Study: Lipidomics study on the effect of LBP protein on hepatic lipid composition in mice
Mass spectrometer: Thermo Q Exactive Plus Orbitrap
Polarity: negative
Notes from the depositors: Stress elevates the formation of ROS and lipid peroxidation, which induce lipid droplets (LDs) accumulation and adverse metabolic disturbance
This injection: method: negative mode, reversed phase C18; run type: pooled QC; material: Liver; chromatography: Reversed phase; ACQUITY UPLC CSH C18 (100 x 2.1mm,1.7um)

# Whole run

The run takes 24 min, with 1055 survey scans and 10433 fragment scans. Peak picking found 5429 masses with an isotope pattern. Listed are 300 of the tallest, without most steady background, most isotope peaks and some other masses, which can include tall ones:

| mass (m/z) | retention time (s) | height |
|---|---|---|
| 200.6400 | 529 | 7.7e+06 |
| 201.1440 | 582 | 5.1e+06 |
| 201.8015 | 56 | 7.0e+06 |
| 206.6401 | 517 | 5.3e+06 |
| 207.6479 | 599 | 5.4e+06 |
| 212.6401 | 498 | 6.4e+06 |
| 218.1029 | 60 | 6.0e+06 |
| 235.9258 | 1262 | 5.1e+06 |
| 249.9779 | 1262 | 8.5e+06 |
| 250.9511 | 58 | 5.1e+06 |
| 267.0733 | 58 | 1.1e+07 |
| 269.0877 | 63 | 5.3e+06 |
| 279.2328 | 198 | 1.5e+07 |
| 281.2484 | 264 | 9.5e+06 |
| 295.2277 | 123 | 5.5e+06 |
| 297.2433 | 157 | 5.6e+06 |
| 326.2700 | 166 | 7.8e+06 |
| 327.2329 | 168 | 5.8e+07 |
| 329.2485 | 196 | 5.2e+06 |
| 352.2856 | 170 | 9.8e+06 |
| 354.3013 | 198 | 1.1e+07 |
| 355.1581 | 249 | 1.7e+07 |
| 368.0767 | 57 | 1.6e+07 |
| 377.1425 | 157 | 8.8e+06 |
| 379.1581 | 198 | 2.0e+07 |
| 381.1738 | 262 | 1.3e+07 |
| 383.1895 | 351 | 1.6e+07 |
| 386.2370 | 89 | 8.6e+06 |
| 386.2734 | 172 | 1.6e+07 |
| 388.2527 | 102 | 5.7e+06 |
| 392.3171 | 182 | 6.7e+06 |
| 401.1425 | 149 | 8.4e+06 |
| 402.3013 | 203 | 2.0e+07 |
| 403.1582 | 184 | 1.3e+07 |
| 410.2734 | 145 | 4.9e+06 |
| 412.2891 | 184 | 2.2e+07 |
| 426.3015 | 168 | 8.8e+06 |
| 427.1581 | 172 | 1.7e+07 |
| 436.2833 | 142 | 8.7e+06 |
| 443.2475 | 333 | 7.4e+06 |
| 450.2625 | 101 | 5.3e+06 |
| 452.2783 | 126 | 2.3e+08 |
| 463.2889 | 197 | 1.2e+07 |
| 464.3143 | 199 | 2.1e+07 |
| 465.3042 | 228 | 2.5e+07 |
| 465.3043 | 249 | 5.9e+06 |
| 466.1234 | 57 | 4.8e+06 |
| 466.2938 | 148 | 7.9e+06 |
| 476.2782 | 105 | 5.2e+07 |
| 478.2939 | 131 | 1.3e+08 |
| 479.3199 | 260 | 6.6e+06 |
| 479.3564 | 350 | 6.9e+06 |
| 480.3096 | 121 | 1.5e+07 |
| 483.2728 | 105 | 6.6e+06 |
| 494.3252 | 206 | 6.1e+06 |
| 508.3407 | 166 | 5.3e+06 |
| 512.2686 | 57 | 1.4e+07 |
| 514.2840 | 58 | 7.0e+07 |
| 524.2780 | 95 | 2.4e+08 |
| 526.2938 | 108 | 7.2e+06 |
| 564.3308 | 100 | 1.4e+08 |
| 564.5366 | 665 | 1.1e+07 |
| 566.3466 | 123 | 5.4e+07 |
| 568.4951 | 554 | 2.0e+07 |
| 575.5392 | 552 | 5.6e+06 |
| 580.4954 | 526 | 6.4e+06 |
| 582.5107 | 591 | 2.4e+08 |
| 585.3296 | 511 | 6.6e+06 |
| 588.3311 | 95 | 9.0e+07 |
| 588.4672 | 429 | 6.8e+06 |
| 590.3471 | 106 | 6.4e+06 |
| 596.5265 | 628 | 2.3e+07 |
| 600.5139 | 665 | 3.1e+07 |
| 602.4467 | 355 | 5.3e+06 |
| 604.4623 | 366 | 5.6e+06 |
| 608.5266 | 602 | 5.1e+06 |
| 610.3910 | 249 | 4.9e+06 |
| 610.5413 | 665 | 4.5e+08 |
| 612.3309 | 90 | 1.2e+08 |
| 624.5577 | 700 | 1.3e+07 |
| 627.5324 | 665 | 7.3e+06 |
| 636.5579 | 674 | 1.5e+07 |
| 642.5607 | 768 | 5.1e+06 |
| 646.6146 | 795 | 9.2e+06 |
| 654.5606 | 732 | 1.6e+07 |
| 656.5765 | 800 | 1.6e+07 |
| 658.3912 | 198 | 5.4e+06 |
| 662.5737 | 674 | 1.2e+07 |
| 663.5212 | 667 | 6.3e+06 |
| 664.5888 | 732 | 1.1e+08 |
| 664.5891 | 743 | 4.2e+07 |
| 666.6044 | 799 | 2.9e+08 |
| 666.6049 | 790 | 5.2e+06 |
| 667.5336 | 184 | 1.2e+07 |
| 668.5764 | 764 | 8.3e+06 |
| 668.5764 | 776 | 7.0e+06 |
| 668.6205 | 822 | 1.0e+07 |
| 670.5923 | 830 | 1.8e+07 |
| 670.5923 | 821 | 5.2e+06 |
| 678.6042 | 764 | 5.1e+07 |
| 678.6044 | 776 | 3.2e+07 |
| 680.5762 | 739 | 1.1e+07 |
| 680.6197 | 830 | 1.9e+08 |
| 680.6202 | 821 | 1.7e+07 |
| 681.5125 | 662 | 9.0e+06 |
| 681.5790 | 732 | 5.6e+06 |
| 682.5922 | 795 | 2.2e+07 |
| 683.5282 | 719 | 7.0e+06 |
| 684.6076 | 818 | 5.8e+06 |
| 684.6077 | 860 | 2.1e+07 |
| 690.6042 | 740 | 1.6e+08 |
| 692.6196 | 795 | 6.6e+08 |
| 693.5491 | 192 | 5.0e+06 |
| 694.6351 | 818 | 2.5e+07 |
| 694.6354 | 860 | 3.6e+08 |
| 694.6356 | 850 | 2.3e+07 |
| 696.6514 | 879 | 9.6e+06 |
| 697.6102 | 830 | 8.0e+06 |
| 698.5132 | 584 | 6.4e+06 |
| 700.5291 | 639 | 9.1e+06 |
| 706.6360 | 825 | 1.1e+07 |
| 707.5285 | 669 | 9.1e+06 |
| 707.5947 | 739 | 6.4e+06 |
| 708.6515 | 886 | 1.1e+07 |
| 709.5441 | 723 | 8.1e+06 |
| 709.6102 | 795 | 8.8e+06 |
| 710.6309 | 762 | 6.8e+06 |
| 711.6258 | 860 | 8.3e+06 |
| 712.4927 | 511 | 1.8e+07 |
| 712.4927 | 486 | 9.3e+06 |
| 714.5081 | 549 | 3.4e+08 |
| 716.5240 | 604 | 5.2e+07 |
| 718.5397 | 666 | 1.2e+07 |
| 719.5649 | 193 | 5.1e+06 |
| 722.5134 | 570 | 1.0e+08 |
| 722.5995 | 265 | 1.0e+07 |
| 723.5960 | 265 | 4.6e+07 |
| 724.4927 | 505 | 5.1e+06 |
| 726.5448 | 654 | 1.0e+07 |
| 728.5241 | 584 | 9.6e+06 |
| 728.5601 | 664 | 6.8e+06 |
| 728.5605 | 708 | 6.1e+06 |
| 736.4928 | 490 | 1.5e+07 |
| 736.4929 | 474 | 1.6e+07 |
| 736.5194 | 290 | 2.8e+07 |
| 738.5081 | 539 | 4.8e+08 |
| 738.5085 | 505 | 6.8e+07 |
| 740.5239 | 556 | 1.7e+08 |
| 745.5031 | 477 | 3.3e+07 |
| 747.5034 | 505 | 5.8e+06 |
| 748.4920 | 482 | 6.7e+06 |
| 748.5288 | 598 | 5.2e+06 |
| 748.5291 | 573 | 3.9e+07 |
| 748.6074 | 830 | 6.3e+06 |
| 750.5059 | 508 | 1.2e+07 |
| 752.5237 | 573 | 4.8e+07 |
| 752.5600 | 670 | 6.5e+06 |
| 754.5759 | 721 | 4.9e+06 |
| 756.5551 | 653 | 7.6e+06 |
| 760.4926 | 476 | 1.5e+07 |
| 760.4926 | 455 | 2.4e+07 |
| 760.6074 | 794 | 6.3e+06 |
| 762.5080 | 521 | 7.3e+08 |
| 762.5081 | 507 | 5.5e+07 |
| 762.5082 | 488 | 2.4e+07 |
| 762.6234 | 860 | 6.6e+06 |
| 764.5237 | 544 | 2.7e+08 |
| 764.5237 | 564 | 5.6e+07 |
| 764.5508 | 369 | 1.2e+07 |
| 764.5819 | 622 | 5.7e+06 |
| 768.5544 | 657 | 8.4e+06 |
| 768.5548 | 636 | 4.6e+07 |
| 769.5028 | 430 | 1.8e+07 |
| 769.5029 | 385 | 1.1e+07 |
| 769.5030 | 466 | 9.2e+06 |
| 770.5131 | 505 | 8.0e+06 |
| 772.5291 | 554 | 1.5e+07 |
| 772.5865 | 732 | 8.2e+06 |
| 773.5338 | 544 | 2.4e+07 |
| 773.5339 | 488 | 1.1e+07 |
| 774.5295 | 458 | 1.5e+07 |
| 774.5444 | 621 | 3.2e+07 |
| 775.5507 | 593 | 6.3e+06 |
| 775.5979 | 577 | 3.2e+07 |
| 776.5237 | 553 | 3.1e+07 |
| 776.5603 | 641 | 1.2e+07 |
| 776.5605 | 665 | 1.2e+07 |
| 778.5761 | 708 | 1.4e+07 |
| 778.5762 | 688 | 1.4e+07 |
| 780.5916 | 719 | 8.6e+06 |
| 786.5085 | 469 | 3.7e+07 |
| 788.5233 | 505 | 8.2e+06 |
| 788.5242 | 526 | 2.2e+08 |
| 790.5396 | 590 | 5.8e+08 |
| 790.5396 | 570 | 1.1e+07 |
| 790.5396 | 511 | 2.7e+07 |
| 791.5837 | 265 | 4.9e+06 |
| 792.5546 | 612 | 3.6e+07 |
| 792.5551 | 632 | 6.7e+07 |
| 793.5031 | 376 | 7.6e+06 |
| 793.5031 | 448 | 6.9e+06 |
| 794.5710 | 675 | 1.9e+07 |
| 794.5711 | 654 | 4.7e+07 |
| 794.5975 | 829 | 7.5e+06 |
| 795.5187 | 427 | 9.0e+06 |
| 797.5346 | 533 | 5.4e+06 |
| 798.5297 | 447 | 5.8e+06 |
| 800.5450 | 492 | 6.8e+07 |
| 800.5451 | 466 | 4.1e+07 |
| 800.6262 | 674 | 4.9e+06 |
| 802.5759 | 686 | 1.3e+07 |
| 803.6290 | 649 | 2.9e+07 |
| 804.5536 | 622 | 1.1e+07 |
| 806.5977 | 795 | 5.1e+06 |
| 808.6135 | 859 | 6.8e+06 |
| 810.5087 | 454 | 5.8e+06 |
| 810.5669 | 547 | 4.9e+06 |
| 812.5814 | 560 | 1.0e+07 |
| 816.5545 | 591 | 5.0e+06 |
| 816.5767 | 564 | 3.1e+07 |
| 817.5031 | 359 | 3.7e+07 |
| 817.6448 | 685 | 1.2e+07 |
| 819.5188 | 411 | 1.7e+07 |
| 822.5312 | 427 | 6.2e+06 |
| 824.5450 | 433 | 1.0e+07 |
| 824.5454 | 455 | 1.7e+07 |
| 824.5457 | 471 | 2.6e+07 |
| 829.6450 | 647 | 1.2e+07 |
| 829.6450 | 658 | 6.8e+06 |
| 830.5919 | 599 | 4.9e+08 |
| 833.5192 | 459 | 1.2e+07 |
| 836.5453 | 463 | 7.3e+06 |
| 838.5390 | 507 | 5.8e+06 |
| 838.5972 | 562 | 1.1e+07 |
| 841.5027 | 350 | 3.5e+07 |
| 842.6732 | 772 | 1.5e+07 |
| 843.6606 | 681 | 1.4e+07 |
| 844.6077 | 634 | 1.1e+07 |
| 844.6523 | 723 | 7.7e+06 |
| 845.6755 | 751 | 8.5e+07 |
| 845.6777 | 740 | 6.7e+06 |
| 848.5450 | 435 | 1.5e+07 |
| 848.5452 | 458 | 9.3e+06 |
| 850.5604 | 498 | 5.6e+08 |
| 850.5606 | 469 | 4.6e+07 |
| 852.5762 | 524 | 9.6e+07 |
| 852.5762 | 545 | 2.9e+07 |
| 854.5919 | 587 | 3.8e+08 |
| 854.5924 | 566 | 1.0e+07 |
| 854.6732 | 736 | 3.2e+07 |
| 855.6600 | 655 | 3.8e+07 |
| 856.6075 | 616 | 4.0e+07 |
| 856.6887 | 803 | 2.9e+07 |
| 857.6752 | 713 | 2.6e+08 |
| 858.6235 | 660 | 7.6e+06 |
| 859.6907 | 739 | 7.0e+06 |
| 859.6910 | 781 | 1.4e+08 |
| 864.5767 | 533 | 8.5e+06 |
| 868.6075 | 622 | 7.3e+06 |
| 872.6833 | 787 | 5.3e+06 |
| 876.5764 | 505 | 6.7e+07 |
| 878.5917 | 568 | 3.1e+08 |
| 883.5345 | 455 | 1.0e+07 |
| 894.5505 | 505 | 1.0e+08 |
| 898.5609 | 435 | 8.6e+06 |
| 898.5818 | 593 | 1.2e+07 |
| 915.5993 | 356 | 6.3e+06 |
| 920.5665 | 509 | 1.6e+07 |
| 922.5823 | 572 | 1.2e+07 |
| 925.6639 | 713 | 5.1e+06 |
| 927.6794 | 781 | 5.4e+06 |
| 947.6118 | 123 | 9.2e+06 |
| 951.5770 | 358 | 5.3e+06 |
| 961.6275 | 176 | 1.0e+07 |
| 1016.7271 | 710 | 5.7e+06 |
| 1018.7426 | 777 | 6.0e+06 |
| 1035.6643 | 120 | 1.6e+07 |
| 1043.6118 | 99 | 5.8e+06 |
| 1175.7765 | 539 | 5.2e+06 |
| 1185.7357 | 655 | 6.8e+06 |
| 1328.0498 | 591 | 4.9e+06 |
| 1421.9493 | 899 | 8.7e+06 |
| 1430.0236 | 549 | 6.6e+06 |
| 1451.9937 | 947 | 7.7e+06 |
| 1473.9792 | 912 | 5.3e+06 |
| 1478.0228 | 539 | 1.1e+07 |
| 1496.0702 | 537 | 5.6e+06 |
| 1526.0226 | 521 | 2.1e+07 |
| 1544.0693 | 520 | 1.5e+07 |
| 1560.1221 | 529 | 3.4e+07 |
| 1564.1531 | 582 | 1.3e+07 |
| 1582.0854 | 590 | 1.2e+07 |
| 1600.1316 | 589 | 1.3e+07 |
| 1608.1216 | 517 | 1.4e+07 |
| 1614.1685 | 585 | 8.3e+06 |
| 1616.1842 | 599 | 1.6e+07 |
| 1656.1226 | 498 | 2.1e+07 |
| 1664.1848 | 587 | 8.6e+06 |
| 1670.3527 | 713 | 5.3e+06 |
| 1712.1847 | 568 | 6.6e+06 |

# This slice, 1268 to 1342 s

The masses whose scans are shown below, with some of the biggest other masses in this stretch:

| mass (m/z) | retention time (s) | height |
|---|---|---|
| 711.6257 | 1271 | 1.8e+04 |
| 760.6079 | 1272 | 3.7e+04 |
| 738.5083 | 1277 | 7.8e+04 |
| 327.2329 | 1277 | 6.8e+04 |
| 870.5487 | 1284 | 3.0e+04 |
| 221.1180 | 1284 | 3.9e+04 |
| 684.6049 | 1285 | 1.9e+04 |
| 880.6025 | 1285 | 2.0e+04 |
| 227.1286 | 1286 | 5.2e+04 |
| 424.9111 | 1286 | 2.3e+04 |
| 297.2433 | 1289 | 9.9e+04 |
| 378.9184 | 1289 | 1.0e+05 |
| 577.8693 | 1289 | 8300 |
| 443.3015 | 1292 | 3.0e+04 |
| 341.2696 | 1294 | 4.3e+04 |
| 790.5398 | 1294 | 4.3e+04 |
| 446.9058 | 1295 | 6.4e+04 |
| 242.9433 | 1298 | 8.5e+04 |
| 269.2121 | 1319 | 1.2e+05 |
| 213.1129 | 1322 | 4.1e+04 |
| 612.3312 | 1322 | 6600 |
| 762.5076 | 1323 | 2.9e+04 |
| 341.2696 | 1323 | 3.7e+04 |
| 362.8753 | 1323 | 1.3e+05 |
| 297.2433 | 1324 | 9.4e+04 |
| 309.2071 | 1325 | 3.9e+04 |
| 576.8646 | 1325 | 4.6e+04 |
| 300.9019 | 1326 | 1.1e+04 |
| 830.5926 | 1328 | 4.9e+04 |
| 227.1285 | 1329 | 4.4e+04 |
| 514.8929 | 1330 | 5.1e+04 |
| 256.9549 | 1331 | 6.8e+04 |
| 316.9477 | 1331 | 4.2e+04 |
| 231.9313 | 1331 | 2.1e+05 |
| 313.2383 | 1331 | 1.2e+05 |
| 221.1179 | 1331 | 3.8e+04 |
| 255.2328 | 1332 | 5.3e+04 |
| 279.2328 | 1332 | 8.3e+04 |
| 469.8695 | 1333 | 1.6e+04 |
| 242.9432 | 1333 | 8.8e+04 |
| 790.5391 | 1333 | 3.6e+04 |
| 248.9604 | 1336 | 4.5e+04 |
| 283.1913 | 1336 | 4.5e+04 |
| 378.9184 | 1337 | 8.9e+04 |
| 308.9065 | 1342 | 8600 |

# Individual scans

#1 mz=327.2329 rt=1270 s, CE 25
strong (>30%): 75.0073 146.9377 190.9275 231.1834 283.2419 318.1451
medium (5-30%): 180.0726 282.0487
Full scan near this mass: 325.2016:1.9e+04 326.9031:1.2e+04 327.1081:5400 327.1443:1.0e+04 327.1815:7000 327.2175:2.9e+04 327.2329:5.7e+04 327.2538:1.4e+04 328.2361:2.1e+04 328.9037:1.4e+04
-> Tentative composition C22H31O2-. This scan alone may not settle the call. Much of the strong signal is not assigned to this ion. The spectrum may be mixed.

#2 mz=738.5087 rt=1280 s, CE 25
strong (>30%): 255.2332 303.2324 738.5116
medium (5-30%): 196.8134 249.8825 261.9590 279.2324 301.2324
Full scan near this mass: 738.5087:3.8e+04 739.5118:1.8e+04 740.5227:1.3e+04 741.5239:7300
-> C41H73NO8P-; most likely C41H74NO8P as [M-H]-. No structure assigned. Estimated probability 0.97.
Assigned peaks:
  m/z 738.5116 precursor
  m/z 303.2324 C20H31O2-
  m/z 279.2324 C18H31O2-
  m/z 255.2332 C16H31O2-

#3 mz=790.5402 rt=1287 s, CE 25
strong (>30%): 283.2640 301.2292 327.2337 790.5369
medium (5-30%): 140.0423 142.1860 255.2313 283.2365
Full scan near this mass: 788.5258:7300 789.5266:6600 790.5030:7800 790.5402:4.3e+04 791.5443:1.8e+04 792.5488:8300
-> C45H77NO8P-; most likely C45H78NO8P as [M-H]-. No structure assigned. Estimated probability 0.96. Class: Glycerophospholipids.
Assigned peaks:
  m/z 790.5369 precursor
  m/z 283.2640 C18H35O2-

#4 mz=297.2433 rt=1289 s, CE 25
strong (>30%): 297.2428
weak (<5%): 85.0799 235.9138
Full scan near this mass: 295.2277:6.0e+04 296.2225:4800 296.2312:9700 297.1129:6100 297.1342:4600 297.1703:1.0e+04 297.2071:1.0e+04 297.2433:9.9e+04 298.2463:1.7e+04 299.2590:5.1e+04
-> Tentative composition C18H33O3-. This scan alone may not settle the call.

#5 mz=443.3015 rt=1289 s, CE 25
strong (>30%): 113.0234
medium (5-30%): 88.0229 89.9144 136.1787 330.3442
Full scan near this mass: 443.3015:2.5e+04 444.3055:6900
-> Tentative composition C24H43O7-. Estimated probability 0.50.
Assigned peaks:
  m/z 113.0234 C5H5O3-

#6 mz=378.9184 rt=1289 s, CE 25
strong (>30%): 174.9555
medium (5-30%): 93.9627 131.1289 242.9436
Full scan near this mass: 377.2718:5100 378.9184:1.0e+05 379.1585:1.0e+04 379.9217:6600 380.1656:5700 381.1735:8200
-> Reads as inorganic or metal-containing ion. Estimated probability 0.65.

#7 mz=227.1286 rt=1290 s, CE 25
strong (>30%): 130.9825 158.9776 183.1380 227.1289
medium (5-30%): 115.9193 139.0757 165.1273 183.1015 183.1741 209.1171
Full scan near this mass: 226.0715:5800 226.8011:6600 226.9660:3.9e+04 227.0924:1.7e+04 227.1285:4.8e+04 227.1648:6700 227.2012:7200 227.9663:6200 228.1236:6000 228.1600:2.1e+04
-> Ion formula C12H19O4-; adduct and structure open. The spectrum may be mixed.

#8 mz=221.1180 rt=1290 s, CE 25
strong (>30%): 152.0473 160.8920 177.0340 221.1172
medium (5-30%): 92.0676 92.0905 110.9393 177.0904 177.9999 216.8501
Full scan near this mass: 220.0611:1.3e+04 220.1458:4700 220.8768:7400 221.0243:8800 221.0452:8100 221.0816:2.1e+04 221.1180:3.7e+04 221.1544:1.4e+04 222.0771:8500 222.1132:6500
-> Tentative composition C13H17O3-. This scan alone may not settle the call. The spectrum may be mixed.

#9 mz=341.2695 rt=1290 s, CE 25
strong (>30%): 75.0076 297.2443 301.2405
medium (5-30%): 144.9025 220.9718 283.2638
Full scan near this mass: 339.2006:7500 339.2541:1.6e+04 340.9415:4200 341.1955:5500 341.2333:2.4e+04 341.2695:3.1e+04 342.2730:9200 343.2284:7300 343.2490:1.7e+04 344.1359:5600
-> Tentative composition C20H37O4-. This scan alone may not settle the call. The spectrum may be mixed.

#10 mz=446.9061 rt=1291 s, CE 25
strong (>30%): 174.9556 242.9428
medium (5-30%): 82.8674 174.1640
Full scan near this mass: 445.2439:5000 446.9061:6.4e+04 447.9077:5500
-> Reads as inorganic or metal-containing ion. Estimated probability 0.65.

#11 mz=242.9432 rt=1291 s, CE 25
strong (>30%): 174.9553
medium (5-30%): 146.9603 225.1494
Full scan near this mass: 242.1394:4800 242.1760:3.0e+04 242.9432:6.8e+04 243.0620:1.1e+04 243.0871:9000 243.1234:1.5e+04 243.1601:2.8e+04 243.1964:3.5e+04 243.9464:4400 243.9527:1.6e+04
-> Reads as inorganic or metal-containing ion. This scan alone may not settle the call. Estimated probability 0.78. The spectrum may be mixed.

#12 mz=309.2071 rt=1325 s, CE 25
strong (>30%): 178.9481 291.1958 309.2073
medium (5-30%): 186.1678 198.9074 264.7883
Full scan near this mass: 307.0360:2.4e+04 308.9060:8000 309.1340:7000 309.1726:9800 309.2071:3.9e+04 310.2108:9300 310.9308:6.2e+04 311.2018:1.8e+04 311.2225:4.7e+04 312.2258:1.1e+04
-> Tentative composition C18H29O4-.

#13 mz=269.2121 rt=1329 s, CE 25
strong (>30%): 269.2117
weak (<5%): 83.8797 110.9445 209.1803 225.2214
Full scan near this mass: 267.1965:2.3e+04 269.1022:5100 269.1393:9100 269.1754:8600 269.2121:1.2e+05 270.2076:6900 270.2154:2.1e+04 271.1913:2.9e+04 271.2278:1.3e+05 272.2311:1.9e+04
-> Tentative composition C16H29O3-.

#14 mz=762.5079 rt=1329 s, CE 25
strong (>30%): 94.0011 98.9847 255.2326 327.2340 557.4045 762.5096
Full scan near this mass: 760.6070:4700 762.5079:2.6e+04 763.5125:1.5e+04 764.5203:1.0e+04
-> Tentative composition C43H73NO8P-.

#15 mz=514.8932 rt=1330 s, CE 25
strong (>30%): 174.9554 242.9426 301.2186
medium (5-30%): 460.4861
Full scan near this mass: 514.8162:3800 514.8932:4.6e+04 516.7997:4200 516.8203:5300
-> Reads as inorganic or metal-containing ion. Estimated probability 0.80.

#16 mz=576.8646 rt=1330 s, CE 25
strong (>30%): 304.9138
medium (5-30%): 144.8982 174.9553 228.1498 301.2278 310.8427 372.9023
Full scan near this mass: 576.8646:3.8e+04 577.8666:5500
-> Reads as inorganic or metal-containing ion. This scan alone may not settle the call. Estimated probability 0.78.

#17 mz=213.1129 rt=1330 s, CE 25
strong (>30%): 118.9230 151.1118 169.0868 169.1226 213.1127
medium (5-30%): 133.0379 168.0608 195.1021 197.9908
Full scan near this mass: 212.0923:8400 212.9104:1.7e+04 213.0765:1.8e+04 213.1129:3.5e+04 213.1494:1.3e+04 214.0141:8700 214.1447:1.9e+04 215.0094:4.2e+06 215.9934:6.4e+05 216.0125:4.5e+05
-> Tentative composition C11H17O4-. Estimated probability 0.80. The spectrum may be mixed.
Assigned peaks:
  m/z 213.1127 precursor
  m/z 195.1021 C11H15O3- loss of H2O
  m/z 169.1226 C10H17O2- loss of CO2
  m/z 169.0868 C9H13O3- loss of C2H4O
  m/z 151.1118 C10H15O- loss of CH2O3

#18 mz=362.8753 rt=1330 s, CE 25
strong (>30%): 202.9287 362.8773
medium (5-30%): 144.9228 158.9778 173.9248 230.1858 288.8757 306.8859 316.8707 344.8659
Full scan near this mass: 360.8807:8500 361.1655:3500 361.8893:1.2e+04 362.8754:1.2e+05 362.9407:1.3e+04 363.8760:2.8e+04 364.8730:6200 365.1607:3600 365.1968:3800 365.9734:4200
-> Reads as inorganic or metal-containing ion. Estimated probability 0.80.

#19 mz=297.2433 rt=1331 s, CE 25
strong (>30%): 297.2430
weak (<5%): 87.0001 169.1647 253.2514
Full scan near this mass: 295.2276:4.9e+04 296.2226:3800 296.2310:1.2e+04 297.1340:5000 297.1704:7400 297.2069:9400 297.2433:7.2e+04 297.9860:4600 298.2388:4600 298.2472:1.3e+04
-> Tentative composition C18H33O3-. This scan alone may not settle the call.

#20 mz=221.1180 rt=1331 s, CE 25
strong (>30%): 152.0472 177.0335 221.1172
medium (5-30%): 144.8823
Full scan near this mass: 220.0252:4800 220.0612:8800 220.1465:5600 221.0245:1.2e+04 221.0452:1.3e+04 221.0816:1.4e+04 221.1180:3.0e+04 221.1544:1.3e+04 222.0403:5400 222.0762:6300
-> Tentative composition C13H17O3-. This scan alone may not settle the call. Estimated probability 0.87. The spectrum may be mixed.
Assigned peaks:
  m/z 221.1172 precursor
  m/z 152.0472 C8H8O3-•

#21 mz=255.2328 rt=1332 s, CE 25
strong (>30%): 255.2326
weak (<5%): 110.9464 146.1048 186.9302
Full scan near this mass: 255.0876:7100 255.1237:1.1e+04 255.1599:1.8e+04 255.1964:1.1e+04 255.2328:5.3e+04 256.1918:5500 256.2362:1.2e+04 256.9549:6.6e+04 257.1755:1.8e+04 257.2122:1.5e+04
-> Ion formula C16H31O2-; adduct and structure open. Possibly formed in the source.

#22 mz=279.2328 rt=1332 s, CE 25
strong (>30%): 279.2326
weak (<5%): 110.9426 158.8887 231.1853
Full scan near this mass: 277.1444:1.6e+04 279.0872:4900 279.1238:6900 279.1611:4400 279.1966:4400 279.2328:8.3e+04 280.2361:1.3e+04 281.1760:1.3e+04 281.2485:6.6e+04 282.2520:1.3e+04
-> Tentative composition C18H31O2-. This scan alone may not settle the call.

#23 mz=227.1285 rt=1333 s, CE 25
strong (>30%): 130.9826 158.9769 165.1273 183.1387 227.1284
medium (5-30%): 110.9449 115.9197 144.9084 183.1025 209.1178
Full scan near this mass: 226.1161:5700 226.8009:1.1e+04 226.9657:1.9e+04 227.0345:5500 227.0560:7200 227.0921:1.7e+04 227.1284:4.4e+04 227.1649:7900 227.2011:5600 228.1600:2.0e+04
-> Ion formula C12H19O4-; adduct and structure open. The spectrum may be mixed.

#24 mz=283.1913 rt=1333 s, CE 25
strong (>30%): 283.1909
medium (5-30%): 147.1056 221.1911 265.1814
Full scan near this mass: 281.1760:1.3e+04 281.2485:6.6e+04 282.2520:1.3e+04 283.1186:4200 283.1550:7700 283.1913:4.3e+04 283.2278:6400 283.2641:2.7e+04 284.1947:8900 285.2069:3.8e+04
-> Tentatively the lipid FA 16:2;O2 (C16H28O4, [M-H]-). Estimated probability 0.53. The spectrum may be mixed.
Assigned peaks:
  m/z 283.1909 precursor
  m/z 265.1814 C16H25O3- loss of H2O
  m/z 221.1911 C15H25O- loss of CH2O3

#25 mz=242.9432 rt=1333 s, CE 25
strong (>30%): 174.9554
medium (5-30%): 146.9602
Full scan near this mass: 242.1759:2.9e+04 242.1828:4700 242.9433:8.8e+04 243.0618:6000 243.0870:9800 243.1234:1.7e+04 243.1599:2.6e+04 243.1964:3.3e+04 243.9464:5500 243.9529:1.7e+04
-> Reads as inorganic or metal-containing ion. This scan alone may not settle the call. Estimated probability 0.78. The spectrum may be mixed.

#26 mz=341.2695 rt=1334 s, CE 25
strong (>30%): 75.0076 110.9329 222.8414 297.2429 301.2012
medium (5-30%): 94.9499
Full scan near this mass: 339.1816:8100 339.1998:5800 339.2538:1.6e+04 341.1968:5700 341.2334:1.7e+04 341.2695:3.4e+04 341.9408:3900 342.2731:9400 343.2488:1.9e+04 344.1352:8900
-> Tentative composition C20H37O4-. This scan alone may not settle the call.

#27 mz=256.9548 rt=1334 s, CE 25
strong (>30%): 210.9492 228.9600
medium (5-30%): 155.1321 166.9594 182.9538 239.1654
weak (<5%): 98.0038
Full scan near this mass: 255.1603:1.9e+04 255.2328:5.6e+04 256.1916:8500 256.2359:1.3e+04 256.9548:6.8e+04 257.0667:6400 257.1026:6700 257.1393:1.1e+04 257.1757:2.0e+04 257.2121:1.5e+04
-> Reads as inorganic or metal-containing ion. Estimated probability 0.80.

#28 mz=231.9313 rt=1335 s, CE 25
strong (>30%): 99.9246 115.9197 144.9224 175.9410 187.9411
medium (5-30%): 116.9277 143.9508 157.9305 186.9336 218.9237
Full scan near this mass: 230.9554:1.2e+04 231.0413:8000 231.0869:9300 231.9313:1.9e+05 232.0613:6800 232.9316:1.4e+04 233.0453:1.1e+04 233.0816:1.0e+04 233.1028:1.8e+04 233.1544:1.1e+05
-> Reads as inorganic or metal-containing ion. Estimated probability 0.80.

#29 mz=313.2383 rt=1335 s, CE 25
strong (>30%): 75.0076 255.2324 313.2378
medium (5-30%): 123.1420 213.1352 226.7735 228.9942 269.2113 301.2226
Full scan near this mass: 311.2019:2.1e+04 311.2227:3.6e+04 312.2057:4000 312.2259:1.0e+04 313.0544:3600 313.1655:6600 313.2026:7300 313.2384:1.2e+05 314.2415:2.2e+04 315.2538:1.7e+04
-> C18H33O4-; most likely C18H34O4 as [M-H]-. No structure assigned.

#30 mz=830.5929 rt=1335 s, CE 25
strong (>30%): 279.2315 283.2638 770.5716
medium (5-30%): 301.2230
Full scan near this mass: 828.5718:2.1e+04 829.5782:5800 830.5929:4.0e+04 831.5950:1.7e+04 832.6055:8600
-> Ion formula C45H85NO10P-; adduct and structure open. Estimated probability 1.00. Class: Glycerophospholipids.
Assigned peaks:
  m/z 770.5716 C43H81NO8P- loss of C2H4O2
  m/z 283.2638 C18H35O2-

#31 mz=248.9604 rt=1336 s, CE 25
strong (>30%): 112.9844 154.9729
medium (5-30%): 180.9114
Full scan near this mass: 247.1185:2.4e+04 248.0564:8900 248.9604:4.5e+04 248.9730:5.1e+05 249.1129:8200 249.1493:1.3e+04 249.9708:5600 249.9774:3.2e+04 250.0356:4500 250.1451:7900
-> Reads as inorganic or metal-containing ion. Estimated probability 0.80. The spectrum may be mixed.

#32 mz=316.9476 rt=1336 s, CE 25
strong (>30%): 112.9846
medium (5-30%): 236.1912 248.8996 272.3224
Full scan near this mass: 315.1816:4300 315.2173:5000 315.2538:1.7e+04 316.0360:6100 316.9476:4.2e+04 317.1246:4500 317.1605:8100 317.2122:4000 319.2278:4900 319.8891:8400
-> Reads as inorganic or metal-containing ion. Estimated probability 0.65.

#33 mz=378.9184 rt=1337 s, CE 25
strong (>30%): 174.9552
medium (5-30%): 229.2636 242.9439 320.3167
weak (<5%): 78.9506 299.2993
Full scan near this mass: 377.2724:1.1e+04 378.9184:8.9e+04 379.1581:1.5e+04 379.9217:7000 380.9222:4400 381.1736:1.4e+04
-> Reads as inorganic or metal-containing ion. Estimated probability 0.65.

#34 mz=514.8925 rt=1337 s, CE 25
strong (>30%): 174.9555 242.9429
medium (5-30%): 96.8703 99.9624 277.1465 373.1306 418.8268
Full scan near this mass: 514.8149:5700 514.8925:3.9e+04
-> Reads as inorganic or metal-containing ion. Estimated probability 0.65.

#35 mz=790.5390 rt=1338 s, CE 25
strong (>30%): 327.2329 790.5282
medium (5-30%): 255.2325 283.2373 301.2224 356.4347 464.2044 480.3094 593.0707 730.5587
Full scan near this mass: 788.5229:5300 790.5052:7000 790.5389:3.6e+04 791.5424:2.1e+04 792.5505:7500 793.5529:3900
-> C45H77NO8P-; most likely C45H78NO8P as [M-H]-. No structure assigned. Estimated probability 0.95.
Ranked candidates for C45H78NO8P [M-H]-:
  PE-NMe2(16:0/22:6(4Z,7Z,10Z,13Z,16Z,19Z)), CCC=CCC=CCC=CCC=CCC=CCC=CCCC(=O)OC(COC(=O)CCCCCCCCCCCCCCC)COP(=O)(O)OCCN(C)C (0.19)
  PE-NMe2(22:6(4Z,7Z,10Z,13Z,16Z,19Z)/16:0), CCC=CCC=CCC=CCC=CCC=CCC=CCCC(=O)OCC(COP(=O)(O)OCCN(C)C)OC(=O)CCCCCCCCCCCCCCC (0.19)
  other (0.62)
Assigned peaks:
  m/z 480.3094 C23H47NO7P-
  m/z 327.2329 C22H31O2-
  m/z 255.2325 C16H31O2-

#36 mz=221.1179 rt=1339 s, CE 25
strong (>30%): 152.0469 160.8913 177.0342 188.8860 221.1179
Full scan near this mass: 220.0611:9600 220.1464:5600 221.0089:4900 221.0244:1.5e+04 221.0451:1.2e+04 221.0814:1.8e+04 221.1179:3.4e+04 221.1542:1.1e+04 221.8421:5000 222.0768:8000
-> Tentative composition C13H17O3-. This scan alone may not settle the call. The spectrum may be mixed.

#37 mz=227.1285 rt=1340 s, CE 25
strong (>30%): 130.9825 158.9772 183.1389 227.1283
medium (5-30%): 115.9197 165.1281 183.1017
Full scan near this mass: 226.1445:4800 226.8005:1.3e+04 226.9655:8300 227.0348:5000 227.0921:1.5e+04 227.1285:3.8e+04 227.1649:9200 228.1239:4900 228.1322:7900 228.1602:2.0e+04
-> Ion formula C12H19O4-; adduct and structure open. The spectrum may be mixed.

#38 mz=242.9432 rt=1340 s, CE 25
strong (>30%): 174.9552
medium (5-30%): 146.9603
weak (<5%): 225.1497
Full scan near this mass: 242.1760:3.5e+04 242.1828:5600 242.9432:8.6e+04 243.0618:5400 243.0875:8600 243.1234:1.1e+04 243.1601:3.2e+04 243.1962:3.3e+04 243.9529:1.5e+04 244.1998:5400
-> Reads as inorganic or metal-containing ion. Estimated probability 0.80. The spectrum may be mixed.

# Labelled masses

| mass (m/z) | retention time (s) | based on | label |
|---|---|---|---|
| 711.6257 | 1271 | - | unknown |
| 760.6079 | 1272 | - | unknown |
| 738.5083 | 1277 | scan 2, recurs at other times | probably C41H74NO8P [M-H]- (perhaps background, or a peak's tail) |
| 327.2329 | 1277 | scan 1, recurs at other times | tentatively C22H31O2- (the spectrum may be mixed) (perhaps background, or a peak's tail) |
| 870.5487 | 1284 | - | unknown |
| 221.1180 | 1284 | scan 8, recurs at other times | tentatively C13H17O3- (the spectrum may be mixed) (perhaps background, or a peak's tail) |
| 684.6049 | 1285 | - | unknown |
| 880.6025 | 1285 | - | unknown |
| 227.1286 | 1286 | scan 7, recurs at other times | probably C12H19O4- (the spectrum may be mixed) (perhaps background, or a peak's tail) |
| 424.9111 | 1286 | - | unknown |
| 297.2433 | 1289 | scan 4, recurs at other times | tentatively C18H33O3- (perhaps background, or a peak's tail) |
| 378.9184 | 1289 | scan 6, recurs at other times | probably an inorganic or metal-containing ion (perhaps background, or a peak's tail) |
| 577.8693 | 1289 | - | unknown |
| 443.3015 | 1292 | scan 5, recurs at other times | tentatively C24H43O7- (perhaps background, or a peak's tail) |
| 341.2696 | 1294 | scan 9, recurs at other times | tentatively C20H37O4- (the spectrum may be mixed) (perhaps background, or a peak's tail) |
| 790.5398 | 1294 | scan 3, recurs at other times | probably C45H78NO8P [M-H]- (perhaps background, or a peak's tail) |
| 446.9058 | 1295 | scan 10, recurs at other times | probably an inorganic or metal-containing ion (perhaps background, or a peak's tail) |
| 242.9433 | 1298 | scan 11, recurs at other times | probably an inorganic or metal-containing ion (perhaps background, or a peak's tail) |
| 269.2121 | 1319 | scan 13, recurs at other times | tentatively C16H29O3- (perhaps background, or a peak's tail) |
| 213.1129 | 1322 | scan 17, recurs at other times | tentatively C11H17O4- (the spectrum may be mixed) (perhaps background, or a peak's tail) |
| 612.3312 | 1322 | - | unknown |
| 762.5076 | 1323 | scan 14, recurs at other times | tentatively C43H73NO8P- (perhaps background, or a peak's tail) |
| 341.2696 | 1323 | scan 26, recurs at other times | tentatively C20H37O4- (perhaps background, or a peak's tail) |
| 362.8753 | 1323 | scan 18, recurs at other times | probably an inorganic or metal-containing ion (perhaps background, or a peak's tail) |
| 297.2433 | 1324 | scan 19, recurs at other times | tentatively C18H33O3- (perhaps background, or a peak's tail) |
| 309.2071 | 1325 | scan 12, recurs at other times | tentatively C18H29O4- (perhaps background, or a peak's tail) |
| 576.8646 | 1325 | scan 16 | probably an inorganic or metal-containing ion |
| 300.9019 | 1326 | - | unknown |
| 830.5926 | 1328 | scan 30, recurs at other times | C45H85NO10P- (perhaps background, or a peak's tail) |
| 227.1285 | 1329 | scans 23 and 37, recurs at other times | probably C12H19O4- (the spectrum may be mixed) (perhaps background, or a peak's tail) |
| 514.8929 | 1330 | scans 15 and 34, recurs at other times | probably an inorganic or metal-containing ion (perhaps background, or a peak's tail) |
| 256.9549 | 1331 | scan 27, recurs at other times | probably an inorganic or metal-containing ion (perhaps background, or a peak's tail) |
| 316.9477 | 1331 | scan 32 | probably an inorganic or metal-containing ion |
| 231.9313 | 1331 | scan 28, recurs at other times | probably an inorganic or metal-containing ion (perhaps background, or a peak's tail) |
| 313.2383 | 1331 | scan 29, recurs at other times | probably C18H34O4 [M-H]- (perhaps background, or a peak's tail) |
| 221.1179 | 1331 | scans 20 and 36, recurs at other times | tentatively C13H17O3- (the spectrum may be mixed) (perhaps background, or a peak's tail) |
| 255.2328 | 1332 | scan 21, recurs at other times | probably C16H31O2- (perhaps background, or a peak's tail) |
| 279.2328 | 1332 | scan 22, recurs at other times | tentatively C18H31O2- (perhaps background, or a peak's tail) |
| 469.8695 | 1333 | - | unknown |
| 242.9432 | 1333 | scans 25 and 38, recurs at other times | probably an inorganic or metal-containing ion (perhaps background, or a peak's tail) |
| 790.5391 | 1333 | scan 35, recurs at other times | probably C45H78NO8P [M-H]- (perhaps background, or a peak's tail) |
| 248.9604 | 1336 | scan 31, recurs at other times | probably an inorganic or metal-containing ion (perhaps background, or a peak's tail) |
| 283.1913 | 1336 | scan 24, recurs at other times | tentatively FA 16:2;O2, C16H28O4 [M-H]- (the spectrum may be mixed) (perhaps background, or a peak's tail) |
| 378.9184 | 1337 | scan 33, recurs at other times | probably an inorganic or metal-containing ion (perhaps background, or a peak's tail) |
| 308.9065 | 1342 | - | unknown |